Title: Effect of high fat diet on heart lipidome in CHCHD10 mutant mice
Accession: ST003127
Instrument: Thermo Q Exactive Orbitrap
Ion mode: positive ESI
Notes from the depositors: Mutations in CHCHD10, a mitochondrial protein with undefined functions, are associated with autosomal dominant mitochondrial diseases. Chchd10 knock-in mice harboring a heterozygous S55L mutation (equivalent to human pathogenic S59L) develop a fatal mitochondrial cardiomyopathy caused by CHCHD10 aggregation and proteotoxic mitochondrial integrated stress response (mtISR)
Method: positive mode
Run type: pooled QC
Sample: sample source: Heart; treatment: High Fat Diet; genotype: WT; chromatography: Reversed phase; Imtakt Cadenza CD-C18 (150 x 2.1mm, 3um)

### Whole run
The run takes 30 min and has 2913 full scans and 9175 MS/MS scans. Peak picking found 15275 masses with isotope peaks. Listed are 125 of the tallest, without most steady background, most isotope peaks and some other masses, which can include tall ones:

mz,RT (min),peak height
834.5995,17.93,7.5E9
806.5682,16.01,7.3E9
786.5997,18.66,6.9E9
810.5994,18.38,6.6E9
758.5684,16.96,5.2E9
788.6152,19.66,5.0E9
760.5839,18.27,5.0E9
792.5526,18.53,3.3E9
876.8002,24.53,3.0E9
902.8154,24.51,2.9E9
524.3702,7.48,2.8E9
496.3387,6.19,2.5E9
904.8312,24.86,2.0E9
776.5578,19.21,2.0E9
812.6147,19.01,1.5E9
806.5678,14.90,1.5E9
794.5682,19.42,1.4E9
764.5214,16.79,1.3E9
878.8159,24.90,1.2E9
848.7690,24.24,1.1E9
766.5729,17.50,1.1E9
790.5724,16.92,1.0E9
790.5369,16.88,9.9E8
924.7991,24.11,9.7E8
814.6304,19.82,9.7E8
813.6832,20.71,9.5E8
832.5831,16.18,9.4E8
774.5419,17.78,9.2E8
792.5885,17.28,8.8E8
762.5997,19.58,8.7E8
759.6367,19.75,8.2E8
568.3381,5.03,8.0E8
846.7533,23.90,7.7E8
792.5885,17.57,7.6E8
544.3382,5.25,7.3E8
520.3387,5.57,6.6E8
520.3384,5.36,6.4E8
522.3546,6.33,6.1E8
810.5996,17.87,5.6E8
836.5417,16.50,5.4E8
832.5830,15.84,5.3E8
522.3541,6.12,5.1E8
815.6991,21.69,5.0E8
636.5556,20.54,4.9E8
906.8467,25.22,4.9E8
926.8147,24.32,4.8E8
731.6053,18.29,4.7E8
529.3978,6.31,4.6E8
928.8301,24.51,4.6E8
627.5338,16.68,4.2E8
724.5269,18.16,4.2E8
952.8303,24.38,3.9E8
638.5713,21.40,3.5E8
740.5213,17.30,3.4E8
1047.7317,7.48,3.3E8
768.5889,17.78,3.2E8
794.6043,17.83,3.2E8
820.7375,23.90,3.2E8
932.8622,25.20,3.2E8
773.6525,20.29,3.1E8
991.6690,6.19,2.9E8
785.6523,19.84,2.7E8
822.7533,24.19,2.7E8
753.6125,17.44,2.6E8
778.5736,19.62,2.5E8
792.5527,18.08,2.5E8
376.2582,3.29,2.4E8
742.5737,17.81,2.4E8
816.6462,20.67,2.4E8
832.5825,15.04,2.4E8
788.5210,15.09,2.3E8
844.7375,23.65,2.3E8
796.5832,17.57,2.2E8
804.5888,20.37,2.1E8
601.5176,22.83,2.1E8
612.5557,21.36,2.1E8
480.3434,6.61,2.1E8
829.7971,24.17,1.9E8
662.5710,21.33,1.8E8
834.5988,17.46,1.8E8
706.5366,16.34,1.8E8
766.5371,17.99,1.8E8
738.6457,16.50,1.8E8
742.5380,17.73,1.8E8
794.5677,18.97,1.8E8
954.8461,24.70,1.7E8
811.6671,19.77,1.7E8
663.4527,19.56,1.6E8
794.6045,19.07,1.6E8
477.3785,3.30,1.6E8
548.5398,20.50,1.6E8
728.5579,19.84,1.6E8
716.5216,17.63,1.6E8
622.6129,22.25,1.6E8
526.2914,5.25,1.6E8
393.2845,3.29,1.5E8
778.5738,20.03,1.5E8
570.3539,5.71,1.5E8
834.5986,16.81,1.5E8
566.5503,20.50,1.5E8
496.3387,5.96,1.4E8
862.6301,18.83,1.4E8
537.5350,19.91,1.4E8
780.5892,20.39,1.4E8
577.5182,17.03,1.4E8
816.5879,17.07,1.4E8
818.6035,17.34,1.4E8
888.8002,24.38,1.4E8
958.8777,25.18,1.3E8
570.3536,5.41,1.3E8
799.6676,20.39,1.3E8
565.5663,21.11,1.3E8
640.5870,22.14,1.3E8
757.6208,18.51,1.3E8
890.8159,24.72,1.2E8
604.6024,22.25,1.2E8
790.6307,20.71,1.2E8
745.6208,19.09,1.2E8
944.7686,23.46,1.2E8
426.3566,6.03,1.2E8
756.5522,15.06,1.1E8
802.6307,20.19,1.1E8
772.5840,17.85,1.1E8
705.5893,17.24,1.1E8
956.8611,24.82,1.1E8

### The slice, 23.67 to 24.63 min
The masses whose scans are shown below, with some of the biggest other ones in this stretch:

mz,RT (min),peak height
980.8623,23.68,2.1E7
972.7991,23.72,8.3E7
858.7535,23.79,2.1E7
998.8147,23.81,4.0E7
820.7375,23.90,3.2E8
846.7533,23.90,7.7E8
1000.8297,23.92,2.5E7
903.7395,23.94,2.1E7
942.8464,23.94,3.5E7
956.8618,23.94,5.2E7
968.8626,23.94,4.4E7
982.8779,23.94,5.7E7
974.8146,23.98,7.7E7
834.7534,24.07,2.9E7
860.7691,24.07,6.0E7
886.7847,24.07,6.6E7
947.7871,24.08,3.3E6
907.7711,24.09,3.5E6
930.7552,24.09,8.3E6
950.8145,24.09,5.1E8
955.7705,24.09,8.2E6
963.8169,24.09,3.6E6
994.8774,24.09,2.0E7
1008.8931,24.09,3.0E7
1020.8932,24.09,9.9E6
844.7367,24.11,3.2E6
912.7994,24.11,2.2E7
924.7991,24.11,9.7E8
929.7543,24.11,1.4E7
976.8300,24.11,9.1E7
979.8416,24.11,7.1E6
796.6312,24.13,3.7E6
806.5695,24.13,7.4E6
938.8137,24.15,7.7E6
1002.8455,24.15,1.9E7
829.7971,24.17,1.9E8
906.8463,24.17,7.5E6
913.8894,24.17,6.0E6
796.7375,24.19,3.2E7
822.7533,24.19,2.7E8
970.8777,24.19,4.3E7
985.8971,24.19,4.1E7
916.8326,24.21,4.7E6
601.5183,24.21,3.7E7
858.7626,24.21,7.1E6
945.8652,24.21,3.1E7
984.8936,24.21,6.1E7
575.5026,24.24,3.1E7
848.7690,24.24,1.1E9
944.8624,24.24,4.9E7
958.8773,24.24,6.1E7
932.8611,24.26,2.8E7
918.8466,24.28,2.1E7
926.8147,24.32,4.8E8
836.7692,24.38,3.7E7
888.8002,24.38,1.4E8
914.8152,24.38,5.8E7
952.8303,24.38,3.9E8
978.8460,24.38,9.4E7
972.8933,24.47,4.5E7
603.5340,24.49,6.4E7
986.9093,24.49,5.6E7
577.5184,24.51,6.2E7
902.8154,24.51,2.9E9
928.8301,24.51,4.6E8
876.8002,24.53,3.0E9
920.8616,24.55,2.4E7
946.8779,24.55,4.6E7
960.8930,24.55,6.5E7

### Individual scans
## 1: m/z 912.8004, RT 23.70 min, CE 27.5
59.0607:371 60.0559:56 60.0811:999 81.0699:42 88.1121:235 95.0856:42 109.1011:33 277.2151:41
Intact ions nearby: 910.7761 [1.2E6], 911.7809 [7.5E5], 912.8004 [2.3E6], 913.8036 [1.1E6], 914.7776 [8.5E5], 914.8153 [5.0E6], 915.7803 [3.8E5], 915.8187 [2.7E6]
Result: Tentative composition C58H106NO6+.
Annotated peaks: 277.2151 = C18H29O2+; 95.0856 = C7H11+; 81.0699 = C6H9+

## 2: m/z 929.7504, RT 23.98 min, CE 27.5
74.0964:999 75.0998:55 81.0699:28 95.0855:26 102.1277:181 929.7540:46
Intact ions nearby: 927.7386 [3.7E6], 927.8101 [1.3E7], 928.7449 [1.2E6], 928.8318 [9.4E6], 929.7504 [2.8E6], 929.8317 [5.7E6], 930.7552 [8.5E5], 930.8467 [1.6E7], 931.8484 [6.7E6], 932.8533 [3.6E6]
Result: Tentative composition C59H102NaO6+. Much of the strong signal is not assigned to this ion. The spectrum may be mixed.

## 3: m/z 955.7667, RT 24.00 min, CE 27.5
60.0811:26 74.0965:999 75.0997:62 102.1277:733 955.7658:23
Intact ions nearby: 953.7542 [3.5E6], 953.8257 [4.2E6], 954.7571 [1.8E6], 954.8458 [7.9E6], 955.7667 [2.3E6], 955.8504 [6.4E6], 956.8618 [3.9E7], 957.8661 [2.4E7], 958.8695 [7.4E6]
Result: Tentative composition C61H104NaO6+. Another ion of the same compound would help confirm this. Much of the strong signal is not assigned to this ion. The spectrum may be mixed.

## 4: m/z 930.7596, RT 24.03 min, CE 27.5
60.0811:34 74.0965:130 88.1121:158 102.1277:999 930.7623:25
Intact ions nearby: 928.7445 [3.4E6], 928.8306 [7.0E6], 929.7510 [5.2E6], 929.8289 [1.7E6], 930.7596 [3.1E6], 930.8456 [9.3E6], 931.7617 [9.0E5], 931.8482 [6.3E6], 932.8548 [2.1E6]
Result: Tentative composition C59H102NaO6+. The selected precursor is its M+1 isotope peak. The spectrum may be mixed.

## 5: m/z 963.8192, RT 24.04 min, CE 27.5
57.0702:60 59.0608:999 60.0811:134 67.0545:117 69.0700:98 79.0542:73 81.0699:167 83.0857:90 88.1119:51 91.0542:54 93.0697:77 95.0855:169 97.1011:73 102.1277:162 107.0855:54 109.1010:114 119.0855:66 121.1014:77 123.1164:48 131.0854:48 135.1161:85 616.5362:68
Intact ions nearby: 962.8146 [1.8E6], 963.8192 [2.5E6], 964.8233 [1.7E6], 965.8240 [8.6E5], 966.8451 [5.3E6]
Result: By mass alone: 135.1161 C10H15+, 121.1014 C9H13+, 119.0855 C9H11+, 109.1010 C8H13+, 107.0855 C8H11+, 102.1277 C6H16N+, 97.1011 C7H13+, 95.0855 C7H11+, 93.0697 C7H9+, 91.0542 C7H7+, 88.1119 C5H14N+, 83.0857 C6H11+, 81.0699 C6H9+, 79.0542 C6H7+, 69.0700 C5H9+, 67.0545 C5H7+, 60.0811 C3H10N+, 59.0608 C2H7N2+, 57.0702 C4H9+.

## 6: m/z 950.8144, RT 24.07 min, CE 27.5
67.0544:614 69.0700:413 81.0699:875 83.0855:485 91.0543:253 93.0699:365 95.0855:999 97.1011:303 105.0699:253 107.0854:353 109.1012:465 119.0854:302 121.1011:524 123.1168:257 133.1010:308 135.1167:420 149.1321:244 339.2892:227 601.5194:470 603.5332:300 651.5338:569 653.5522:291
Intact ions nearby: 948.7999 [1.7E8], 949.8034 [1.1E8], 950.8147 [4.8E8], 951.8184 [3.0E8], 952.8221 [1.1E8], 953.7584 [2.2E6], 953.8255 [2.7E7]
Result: Level 3: TG 58:7 | C61H104O6 | [M+NH4]+. Only the total of carbons and double bonds is known.
Annotated peaks: 653.5522 = C43H73O4+; 651.5338 = C43H71O4+; 603.5332 = C39H71O4+; 601.5194 = C39H69O4+; 339.2892 = C21H39O3+; 149.1321 = C11H17+; 135.1167 = C10H15+; 133.1010 = C10H13+; 123.1168 = C9H15+; 121.1011 = C9H13+; 119.0854 = C9H11+; 109.1012 = C8H13+; 107.0854 = C8H11+; 105.0699 = C8H9+; 97.1011 = C7H13+; 95.0855 = C7H11+; 93.0699 = C7H9+; 91.0543 = C7H7+; 83.0855 = C6H11+; 81.0699 = C6H9+; 69.0700 = C5H9+; 67.0544 = C5H7+

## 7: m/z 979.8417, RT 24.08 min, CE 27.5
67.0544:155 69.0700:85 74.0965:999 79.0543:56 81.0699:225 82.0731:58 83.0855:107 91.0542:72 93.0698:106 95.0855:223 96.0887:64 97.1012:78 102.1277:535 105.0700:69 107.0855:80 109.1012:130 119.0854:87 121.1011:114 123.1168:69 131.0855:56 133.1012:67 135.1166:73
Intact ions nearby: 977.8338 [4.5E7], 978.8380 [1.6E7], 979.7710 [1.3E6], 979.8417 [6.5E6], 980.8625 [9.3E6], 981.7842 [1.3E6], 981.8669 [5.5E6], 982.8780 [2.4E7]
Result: By mass alone: 135.1166 C10H15+, 133.1012 C10H13+, 131.0855 C10H11+, 123.1168 C9H15+, 121.1011 C9H13+, 119.0854 C9H11+, 109.1012 C8H13+, 107.0855 C8H11+, 105.0700 C8H9+, 102.1277 C6H16N+, 97.1012 C7H13+, 95.0855 C7H11+, 93.0698 C7H9+, 91.0542 C7H7+, 83.0855 C6H11+, 81.0699 C6H9+, 79.0543 C6H7+, 74.0965 C4H12N+, 69.0700 C5H9+, 67.0544 C5H7+.

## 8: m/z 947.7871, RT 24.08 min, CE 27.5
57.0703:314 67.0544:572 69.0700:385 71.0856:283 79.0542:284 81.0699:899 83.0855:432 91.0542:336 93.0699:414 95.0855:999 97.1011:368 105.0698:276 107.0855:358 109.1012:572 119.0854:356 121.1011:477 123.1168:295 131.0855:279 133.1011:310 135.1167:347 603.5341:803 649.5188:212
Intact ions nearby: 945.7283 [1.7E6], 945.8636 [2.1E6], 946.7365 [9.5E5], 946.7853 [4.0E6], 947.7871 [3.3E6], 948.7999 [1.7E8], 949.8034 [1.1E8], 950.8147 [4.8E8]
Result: Tentative composition C61H104NO6+.

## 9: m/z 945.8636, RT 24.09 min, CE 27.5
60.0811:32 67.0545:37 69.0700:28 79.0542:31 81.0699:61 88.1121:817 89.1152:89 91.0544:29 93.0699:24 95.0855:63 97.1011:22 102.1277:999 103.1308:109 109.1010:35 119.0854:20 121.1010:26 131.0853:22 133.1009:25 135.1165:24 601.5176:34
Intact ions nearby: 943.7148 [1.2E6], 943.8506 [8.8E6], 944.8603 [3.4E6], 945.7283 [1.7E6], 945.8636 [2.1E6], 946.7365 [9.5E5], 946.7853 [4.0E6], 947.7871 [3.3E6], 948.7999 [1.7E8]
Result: By mass alone: 102.1277 C6H16N+, 95.0855 C7H11+, 88.1121 C5H14N+, 81.0699 C6H9+.

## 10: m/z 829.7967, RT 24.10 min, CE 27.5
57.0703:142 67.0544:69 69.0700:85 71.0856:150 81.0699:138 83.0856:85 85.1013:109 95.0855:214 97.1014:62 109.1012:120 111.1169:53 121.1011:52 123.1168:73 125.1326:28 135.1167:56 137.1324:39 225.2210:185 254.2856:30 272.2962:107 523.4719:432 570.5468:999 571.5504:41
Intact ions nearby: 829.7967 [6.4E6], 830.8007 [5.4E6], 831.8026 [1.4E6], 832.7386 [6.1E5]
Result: By mass alone: 135.1167 C10H15+, 123.1168 C9H15+, 121.1011 C9H13+, 111.1169 C8H15+, 109.1012 C8H13+, 97.1014 C7H13+, 95.0855 C7H11+, 85.1013 C6H13+, 83.0856 C6H11+, 81.0699 C6H9+, 71.0856 C5H11+, 69.0700 C5H9+, 67.0544 C5H7+, 57.0703 C4H9+.

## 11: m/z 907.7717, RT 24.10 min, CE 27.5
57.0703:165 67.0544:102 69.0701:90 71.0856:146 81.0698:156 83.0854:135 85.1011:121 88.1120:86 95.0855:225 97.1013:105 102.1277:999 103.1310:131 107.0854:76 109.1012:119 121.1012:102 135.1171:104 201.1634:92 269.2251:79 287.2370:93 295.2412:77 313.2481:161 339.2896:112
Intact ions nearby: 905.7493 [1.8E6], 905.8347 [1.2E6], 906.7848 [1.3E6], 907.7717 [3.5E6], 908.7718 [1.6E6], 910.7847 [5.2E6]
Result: Elutes with scan 2, and the two masses fit one molecule, C59H102O6, as [M+Na]+ there and [M+H]+ here. That would make the ion C59H103O6+.
Annotated peaks: 339.2896 = C21H39O3+; 295.2412 = C22H31+; 287.2370 = C20H31O+; 269.2251 = C20H29+; 201.1634 = C15H21+; 135.1171 = C10H15+; 121.1012 = C9H13+; 109.1012 = C8H13+; 107.0854 = C8H11+; 97.1013 = C7H13+; 95.0855 = C7H11+; 85.1011 = C6H13+; 83.0854 = C6H11+; 81.0698 = C6H9+; 71.0856 = C5H11+; 69.0701 = C5H9+; 67.0544 = C5H7+; 57.0703 = C4H9+

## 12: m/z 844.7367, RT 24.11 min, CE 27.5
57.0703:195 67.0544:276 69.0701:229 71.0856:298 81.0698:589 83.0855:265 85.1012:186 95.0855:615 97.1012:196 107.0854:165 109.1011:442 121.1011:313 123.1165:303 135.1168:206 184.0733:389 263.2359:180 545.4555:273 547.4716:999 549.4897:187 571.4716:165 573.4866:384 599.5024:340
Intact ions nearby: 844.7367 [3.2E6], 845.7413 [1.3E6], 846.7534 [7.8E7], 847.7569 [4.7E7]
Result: By mass alone: 135.1168 C10H15+, 123.1165 C9H15+, 121.1011 C9H13+, 109.1011 C8H13+, 107.0854 C8H11+, 97.1012 C7H13+, 95.0855 C7H11+, 85.1012 C6H13+, 83.0855 C6H11+, 81.0698 C6H9+, 71.0856 C5H11+, 69.0701 C5H9+, 67.0544 C5H7+, 57.0703 C4H9+.

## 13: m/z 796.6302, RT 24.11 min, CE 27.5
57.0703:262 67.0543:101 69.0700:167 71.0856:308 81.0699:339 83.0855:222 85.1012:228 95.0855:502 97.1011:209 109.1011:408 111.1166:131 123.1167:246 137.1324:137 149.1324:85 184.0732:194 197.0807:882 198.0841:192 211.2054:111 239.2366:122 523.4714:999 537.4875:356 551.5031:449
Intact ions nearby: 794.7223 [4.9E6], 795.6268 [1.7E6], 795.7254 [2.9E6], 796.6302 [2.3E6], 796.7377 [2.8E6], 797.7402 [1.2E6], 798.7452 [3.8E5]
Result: By mass alone: 149.1324 C11H17+, 137.1324 C10H17+, 123.1167 C9H15+, 111.1166 C8H15+, 109.1011 C8H13+, 97.1011 C7H13+, 95.0855 C7H11+, 85.1012 C6H13+, 83.0855 C6H11+, 81.0699 C6H9+, 71.0856 C5H11+, 69.0700 C5H9+, 67.0543 C5H7+, 57.0703 C4H9+. The spectrum may be mixed.

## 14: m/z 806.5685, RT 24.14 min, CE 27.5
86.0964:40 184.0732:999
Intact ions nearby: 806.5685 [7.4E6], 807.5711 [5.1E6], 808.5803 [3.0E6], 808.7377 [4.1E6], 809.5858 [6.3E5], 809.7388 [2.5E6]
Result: Ion formula C46H81NO8P+; adduct and structure open. Class: Glycerophospholipids.
Annotated peaks: 86.0964 = C5H12N+

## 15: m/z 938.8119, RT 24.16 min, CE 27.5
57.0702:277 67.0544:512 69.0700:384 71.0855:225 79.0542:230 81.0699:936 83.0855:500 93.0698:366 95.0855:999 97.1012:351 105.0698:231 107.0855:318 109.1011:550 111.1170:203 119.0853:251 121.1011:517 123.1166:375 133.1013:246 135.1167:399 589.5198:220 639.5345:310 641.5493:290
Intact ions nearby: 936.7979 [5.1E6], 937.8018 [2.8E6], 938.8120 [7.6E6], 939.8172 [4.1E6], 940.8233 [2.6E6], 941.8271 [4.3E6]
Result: Tentative composition C58H109NNaO6+. Another ion of the same compound would help confirm this.
Annotated peaks: 639.5345 = C40H72NaO4+; 589.5198 = C38H69O4+; 135.1167 = C10H15+; 133.1013 = C10H13+; 123.1166 = C9H15+; 121.1011 = C9H13+; 119.0853 = C9H11+; 111.1170 = C8H15+; 109.1011 = C8H13+; 107.0855 = C8H11+; 105.0698 = C8H9+; 97.1012 = C7H13+; 95.0855 = C7H11+; 93.0698 = C7H9+; 83.0855 = C6H11+; 81.0699 = C6H9+; 79.0542 = C6H7+; 71.0855 = C5H11+; 69.0700 = C5H9+; 67.0544 = C5H7+; 57.0702 = C4H9+

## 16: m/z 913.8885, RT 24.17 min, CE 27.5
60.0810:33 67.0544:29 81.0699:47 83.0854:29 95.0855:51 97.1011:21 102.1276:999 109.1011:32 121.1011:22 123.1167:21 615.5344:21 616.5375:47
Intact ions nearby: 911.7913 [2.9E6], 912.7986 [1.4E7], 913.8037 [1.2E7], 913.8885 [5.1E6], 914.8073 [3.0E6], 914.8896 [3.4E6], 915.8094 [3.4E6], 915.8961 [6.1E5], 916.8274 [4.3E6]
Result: By mass alone: 102.1276 C6H16N+, 95.0855 C7H11+. The spectrum may be mixed.

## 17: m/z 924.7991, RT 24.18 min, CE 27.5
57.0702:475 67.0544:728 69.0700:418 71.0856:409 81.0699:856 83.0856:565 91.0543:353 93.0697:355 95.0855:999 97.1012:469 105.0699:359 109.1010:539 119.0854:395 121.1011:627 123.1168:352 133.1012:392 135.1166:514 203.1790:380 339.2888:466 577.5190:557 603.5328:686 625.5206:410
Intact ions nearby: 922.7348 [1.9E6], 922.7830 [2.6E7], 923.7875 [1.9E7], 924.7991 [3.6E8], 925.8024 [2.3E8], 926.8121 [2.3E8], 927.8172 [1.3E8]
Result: Comes out with scan 2, and the two masses fit one molecule, C59H102O6, as [M+Na]+ there and [M+NH4]+ here. Lipid: TG 56:6 (C59H102O6, [M+NH4]+). Sum composition; the individual chains are not resolved.
Annotated peaks: 625.5206 = C41H69O4+; 603.5328 = C39H71O4+; 577.5190 = C37H69O4+; 339.2888 = C21H39O3+; 203.1790 = C15H23+; 135.1166 = C10H15+; 133.1012 = C10H13+; 123.1168 = C9H15+; 121.1011 = C9H13+; 119.0854 = C9H11+; 109.1010 = C8H13+; 105.0699 = C8H9+; 97.1012 = C7H13+; 95.0855 = C7H11+; 93.0697 = C7H9+; 91.0543 = C7H7+; 83.0856 = C6H11+; 81.0699 = C6H9+; 71.0856 = C5H11+; 69.0700 = C5H9+; 67.0544 = C5H7+; 57.0702 = C4H9+

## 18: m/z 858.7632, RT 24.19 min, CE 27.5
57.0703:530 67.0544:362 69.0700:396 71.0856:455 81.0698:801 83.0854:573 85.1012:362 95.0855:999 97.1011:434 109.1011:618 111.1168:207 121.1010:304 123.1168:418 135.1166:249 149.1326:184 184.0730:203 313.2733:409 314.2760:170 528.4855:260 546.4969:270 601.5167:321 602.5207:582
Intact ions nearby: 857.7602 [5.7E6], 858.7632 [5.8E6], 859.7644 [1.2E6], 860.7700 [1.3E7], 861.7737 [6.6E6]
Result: Tentative composition C55H101O6+.

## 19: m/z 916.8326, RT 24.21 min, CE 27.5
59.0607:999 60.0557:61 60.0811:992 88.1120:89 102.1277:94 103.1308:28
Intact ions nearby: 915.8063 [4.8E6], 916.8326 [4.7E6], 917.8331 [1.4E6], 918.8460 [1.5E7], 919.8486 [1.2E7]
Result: Tentative composition C58H110NO6+. Much of the strong signal is not assigned to this ion.

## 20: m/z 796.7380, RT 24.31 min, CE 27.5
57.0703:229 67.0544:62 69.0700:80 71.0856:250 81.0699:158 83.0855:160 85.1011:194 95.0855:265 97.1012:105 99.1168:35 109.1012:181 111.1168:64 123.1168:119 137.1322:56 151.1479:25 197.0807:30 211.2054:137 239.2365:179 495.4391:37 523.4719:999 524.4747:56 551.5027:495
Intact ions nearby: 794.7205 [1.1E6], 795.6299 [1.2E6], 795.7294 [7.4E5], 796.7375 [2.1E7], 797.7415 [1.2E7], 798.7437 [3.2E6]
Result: Lipid: TG 46:0 (C49H94O6, [M+NH4]+).
Annotated peaks: 551.5027 = C35H67O4+; 523.4719 = C33H63O4+; 239.2365 = C16H31O+; 211.2054 = C14H27O+; 137.1322 = C10H17+; 123.1168 = C9H15+; 111.1168 = C8H15+; 109.1012 = C8H13+; 97.1012 = C7H13+; 95.0855 = C7H11+; 85.1011 = C6H13+; 83.0855 = C6H11+; 81.0699 = C6H9+; 71.0856 = C5H11+; 69.0700 = C5H9+; 67.0544 = C5H7+; 57.0703 = C4H9+

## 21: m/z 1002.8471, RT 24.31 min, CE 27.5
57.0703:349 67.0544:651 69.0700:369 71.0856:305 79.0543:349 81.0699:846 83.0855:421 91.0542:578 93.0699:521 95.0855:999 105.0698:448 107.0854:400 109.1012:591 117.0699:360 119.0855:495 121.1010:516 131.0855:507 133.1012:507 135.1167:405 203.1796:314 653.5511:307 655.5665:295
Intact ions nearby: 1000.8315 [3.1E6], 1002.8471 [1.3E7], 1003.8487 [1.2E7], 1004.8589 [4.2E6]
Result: Likely formula C65H108O6 ([M+NH4]+, ion C65H112NO6+). Class: Glycerolipids.
Annotated peaks: 655.5665 = C43H75O4+; 653.5511 = C43H73O4+; 203.1796 = C15H23+; 135.1167 = C10H15+; 133.1012 = C10H13+; 131.0855 = C10H11+; 121.1010 = C9H13+; 119.0855 = C9H11+; 117.0699 = C9H9+; 109.1012 = C8H13+; 107.0854 = C8H11+; 105.0698 = C8H9+; 95.0855 = C7H11+; 93.0699 = C7H9+; 91.0542 = C7H7+; 83.0855 = C6H11+; 81.0699 = C6H9+; 79.0543 = C6H7+; 71.0856 = C5H11+; 69.0700 = C5H9+; 67.0544 = C5H7+; 57.0703 = C4H9+

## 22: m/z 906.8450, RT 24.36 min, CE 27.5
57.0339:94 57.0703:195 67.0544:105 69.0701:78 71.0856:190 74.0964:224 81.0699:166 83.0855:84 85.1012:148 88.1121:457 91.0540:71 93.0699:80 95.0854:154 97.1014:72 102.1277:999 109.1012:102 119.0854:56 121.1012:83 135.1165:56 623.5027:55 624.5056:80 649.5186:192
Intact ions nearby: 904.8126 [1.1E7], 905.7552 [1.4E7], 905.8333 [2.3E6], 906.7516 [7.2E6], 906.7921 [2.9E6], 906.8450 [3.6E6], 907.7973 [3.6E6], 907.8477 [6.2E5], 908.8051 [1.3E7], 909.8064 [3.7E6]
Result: Tentative composition C57H112NO6+. A better scan would help confirm this. The spectrum may be mixed.
Annotated peaks: 135.1165 = C10H15+; 121.1012 = C9H13+; 119.0854 = C9H11+; 109.1012 = C8H13+; 97.1014 = C7H13+; 95.0854 = C7H11+; 93.0699 = C7H9+; 91.0540 = C7H7+; 85.1012 = C6H13+; 83.0855 = C6H11+; 81.0699 = C6H9+; 71.0856 = C5H11+; 69.0701 = C5H9+; 67.0544 = C5H7+; 57.0703 = C4H9+; 57.0339 = C3H5O+

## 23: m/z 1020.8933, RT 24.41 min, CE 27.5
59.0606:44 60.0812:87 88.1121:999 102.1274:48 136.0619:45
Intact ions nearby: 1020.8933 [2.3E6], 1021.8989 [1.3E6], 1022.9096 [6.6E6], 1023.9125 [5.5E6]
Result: By mass alone: 88.1121 C5H14N+, 60.0812 C3H10N+.

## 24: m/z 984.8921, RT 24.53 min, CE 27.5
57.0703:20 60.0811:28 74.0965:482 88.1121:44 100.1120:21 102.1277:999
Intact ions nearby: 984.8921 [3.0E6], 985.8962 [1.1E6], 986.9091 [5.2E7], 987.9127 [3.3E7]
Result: Tentative composition C63H118NO6+.

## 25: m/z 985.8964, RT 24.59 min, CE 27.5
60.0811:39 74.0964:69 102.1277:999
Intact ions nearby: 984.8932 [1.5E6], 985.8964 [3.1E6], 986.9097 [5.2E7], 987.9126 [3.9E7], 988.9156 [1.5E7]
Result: Tentative composition C63H118NO6+. The selected precursor is its M+1 isotope peak.

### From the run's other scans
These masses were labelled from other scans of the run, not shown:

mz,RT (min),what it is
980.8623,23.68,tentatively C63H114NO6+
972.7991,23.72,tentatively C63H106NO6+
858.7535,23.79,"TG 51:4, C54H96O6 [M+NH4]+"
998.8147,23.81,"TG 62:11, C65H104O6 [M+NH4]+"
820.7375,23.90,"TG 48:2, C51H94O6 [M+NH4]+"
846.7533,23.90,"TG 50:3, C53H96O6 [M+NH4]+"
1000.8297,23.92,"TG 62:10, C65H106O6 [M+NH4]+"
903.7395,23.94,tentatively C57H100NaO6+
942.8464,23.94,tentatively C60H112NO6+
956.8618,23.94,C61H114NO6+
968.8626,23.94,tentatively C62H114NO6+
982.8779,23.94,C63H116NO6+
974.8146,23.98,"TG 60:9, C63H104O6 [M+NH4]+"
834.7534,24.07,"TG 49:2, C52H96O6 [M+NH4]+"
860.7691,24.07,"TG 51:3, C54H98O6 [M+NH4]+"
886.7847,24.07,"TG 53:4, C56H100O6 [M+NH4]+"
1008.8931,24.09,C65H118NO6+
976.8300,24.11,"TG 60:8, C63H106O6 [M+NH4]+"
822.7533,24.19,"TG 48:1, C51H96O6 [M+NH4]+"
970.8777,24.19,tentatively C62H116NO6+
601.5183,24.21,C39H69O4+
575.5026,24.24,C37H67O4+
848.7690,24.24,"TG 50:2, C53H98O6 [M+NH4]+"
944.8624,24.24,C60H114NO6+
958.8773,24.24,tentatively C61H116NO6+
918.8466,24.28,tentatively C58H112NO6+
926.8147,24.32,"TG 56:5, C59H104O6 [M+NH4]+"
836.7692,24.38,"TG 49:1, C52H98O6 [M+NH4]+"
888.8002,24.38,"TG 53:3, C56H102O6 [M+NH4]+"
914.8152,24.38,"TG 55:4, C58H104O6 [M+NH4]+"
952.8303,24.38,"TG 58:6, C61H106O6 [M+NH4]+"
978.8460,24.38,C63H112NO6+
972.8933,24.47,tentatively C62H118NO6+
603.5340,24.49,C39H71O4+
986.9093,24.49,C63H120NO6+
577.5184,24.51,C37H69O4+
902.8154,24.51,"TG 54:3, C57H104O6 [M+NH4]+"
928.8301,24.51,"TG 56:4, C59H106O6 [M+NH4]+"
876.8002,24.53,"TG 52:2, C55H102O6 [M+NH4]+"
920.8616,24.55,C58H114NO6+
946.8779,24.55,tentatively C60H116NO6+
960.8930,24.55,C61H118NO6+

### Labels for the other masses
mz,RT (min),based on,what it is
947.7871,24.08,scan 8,perhaps an isotope peak of C61H104NO6+
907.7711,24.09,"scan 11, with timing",probably [M+H]+ of the molecule that gives 924.7991 (TG 56:6)
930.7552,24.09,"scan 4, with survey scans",probably an isotope peak of 929.7543
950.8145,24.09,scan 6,"TG 58:7, C61H104O6 [M+NH4]+"
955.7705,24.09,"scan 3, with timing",probably [M+Na]+ of the molecule that gives 950.8145 (TG 58:7)
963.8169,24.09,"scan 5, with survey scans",probably an isotope peak of 962.8149
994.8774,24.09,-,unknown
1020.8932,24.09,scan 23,unknown
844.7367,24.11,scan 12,unknown
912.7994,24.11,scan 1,tentatively C58H106NO6+
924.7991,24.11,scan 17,"TG 56:6, C59H102O6 [M+NH4]+"
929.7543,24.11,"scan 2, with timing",probably [M+Na]+ of the molecule that gives 924.7991 (TG 56:6)
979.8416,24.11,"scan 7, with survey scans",probably an isotope peak of 976.8300
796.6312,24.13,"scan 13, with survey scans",probably an isotope peak of 795.6279
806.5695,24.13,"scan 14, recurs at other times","C46H81NO8P+ (perhaps background, or a peak's tail)"
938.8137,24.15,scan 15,tentatively C58H109NNaO6+
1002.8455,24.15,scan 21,probably C65H108O6 [M+NH4]+
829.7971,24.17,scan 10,unknown
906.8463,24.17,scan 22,tentatively C57H112NO6+ (the spectrum may be mixed)
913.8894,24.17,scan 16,unknown
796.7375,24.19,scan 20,"TG 46:0, C49H94O6 [M+NH4]+"
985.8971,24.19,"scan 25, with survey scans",probably an isotope peak of 984.8936
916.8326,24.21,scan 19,tentatively C58H110NO6+ (the spectrum may be mixed)
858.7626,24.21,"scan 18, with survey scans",probably an isotope peak of 857.7593
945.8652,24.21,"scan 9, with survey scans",probably an isotope peak of 944.8624
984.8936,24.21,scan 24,tentatively C63H118NO6+
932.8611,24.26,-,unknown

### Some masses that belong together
- At 24.09 min, 2 masses probably come from one molecule, TG 58:7 (C61H104O6): 950.8145 [M+NH4]+ and 955.7705 [M+Na]+.
- At 24.11 min, 3 masses probably come from one molecule, TG 56:6 (C59H102O6): 924.7991 [M+NH4]+, 907.7711 [M+H]+ and 929.7543 [M+Na]+.